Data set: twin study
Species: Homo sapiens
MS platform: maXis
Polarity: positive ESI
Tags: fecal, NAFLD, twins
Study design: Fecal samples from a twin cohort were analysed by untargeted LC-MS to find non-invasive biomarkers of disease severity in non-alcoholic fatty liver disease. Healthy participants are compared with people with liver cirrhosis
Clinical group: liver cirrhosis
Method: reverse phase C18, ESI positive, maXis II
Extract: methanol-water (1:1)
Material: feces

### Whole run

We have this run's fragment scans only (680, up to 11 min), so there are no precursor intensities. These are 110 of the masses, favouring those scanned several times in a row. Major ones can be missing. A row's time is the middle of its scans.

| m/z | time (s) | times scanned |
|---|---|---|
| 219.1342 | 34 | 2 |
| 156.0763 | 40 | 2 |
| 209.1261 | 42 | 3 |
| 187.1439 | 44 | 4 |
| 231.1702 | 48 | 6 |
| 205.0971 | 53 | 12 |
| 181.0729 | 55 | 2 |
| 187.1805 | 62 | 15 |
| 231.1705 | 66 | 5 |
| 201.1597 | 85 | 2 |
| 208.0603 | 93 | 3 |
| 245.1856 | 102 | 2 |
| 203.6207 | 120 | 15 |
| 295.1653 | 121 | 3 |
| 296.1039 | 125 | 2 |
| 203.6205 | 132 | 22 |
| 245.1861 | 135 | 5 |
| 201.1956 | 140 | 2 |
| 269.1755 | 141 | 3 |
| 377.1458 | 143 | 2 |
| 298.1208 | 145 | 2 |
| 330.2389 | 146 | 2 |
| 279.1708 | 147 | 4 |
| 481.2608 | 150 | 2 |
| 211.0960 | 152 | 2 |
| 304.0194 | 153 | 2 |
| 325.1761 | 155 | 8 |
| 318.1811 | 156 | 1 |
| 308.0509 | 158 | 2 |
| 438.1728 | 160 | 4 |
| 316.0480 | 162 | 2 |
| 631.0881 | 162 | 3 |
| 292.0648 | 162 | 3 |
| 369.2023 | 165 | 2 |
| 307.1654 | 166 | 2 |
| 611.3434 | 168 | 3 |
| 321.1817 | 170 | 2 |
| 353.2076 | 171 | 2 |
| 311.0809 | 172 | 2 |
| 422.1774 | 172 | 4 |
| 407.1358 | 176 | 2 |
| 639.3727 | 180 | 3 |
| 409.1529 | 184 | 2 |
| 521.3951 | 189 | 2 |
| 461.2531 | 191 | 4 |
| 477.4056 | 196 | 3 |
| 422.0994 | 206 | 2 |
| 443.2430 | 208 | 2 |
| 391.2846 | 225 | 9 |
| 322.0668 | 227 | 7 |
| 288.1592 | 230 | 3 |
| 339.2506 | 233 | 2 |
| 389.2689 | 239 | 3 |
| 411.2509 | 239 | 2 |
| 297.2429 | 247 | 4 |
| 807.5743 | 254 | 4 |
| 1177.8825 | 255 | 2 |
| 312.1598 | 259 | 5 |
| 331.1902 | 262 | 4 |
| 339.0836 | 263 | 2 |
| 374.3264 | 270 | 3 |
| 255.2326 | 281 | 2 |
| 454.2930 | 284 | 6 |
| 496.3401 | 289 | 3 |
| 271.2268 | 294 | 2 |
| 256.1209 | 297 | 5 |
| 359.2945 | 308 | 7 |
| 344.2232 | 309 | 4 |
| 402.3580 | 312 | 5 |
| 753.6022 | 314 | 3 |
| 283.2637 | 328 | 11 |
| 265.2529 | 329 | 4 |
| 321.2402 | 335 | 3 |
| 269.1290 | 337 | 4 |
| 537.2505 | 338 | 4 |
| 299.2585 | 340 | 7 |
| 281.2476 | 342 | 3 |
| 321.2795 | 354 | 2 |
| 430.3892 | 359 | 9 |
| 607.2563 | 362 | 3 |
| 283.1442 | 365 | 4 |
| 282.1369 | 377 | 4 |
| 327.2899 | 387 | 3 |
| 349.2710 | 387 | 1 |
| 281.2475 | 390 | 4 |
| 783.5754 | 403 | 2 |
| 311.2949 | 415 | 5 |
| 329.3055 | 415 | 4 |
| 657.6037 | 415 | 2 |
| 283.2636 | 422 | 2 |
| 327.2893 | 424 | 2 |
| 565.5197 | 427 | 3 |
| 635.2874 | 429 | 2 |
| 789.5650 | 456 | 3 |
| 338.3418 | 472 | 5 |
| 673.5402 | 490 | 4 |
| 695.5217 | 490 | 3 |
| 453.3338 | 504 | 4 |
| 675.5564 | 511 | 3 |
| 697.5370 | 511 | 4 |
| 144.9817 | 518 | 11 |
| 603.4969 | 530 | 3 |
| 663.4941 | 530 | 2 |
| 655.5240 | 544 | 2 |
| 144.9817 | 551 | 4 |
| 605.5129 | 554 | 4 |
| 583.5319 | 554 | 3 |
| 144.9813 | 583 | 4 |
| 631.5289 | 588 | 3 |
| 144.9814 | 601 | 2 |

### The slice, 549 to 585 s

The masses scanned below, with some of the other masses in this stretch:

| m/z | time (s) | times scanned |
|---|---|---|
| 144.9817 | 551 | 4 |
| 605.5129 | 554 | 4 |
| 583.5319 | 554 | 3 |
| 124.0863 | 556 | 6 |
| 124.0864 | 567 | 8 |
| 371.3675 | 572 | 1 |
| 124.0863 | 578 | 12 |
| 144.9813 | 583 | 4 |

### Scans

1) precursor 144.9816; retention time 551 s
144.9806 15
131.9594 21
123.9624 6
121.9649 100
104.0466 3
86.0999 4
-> Likely inorganic or metal-containing ion.

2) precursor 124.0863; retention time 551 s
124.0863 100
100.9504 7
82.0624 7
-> Composition C6H10N3+; not identified further. This scan alone may not settle the call.

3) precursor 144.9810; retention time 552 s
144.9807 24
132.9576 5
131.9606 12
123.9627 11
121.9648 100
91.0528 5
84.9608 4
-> Likely inorganic or metal-containing ion.

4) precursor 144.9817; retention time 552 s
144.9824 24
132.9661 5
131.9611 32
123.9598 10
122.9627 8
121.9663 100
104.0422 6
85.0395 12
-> Likely inorganic or metal-containing ion.

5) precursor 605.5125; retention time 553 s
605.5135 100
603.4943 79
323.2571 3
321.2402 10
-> Best ion formula, uncertain: C37H70N2O2P+. This scan alone may not settle the call.

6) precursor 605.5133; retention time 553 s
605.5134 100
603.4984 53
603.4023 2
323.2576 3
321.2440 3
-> Best ion formula, uncertain: C37H70N2O2P+. This scan alone may not settle the call.

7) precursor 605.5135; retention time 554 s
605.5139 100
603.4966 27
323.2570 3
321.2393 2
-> Best ion formula, uncertain: C37H70N2O2P+. This scan alone may not settle the call.

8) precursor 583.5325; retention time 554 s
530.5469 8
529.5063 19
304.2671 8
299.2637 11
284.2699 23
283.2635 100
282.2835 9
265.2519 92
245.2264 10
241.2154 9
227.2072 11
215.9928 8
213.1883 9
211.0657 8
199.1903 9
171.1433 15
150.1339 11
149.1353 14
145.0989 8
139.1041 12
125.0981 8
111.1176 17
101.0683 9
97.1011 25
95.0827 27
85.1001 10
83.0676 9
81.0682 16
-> C36H71O5+; most likely C36H70O5 as [M+H]+. No structure assigned. This scan alone may not settle the call.
Peak formulas, by exact mass: 283.2635 C18H35O2+; 265.2519 C18H33O+; 245.2264 C18H29+; 241.2154 C15H29O2+; 97.1011 C7H13+; 85.1001 C6H13+

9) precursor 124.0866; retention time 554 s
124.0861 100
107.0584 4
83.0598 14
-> Composition C6H10N3+; not identified further. This scan alone may not settle the call.
Peak formulas, by exact mass: 124.0861 precursor; 83.0598 C4H7N2+

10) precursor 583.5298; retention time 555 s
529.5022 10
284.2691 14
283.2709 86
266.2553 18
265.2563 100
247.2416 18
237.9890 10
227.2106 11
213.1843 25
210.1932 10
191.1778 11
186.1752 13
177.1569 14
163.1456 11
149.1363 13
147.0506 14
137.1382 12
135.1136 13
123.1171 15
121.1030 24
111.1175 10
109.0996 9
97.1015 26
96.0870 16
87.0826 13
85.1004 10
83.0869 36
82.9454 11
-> Best ion formula, uncertain: C36H71O5+. Much of the strong signal is not assigned to this ion.

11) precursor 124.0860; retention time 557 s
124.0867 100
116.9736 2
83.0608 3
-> Best ion formula, uncertain: C6H10N3+. This scan alone may not settle the call.
Peak formulas, by exact mass: 124.0867 precursor; 83.0608 C4H7N2+

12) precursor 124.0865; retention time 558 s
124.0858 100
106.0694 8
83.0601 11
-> Composition C6H10N3+; not identified further. This scan alone may not settle the call.
Peak formulas, by exact mass: 124.0858 precursor; 83.0601 C4H7N2+

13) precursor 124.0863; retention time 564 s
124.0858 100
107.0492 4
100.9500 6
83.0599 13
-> Best ion formula, uncertain: C6H10N3+.
Peak formulas, by exact mass: 124.0858 precursor; 83.0599 C4H7N2+

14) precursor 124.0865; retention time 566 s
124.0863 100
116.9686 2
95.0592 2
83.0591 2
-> Composition C6H10N3+; not identified further. This scan alone may not settle the call.

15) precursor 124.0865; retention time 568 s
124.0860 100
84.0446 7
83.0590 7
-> Composition C6H10N3+; not identified further. This scan alone may not settle the call.

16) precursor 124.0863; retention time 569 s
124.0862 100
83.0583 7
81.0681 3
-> Best ion formula, uncertain: C6H10N3+. This scan alone may not settle the call.

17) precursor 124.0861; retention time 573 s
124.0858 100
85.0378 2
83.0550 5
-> Composition C6H10N3+; not identified further. This scan alone may not settle the call.

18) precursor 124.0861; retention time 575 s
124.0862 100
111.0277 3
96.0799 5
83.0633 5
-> Composition C6H10N3+; not identified further. This scan alone may not settle the call.

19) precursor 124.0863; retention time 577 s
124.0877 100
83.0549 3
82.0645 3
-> C6H10N3+; most likely C6H9N3 as [M+H]+. No structure assigned. This scan alone may not settle the call.
Peak formulas, by exact mass: 124.0877 precursor; 82.0645 C5H8N+
Possible structures for C6H9N3 [M+H]+ (probability): 2-amino-4,6-dimethylpyrimidine, Cc1cc(C)nc(N)n1 (0.36); 2,5-dimethylpyrimidin-4-amine, Cc1ncc(C)c(N)n1 (0.05); 2,4,6-trimethyl-1,3,5-triazine, Cc1nc(C)nc(C)n1 (0.03); something else (0.56)

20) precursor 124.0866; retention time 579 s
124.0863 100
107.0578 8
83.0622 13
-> Best ion formula, uncertain: C6H10N3+. This scan alone may not settle the call.

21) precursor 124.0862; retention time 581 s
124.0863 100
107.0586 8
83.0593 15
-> Composition C6H10N3+; not identified further. This scan alone may not settle the call.
Peak formulas, by exact mass: 124.0863 precursor; 83.0593 C4H7N2+

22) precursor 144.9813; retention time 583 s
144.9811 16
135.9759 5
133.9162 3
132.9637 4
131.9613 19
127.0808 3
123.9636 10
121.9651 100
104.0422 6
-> Likely inorganic or metal-containing ion.

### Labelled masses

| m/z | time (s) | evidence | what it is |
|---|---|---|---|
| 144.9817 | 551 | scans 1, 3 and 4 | probably an inorganic or metal-containing ion |
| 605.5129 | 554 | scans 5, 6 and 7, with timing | tentatively C37H70N2O2P+, though it may just be [M+Na]+ of the molecule that gives 583.5319 (C36H70O5) |
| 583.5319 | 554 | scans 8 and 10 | probably C36H70O5 [M+H]+ |
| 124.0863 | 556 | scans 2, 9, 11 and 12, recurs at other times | probably C6H10N3+ (perhaps background, or a peak's tail) |
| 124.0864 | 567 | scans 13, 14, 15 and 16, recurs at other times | tentatively C6H10N3+ (perhaps background, or a peak's tail) |
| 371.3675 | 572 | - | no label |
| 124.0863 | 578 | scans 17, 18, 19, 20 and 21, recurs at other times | probably C6H9N3 [M+H]+ (perhaps background, or a peak's tail) |
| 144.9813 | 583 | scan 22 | probably an inorganic or metal-containing ion |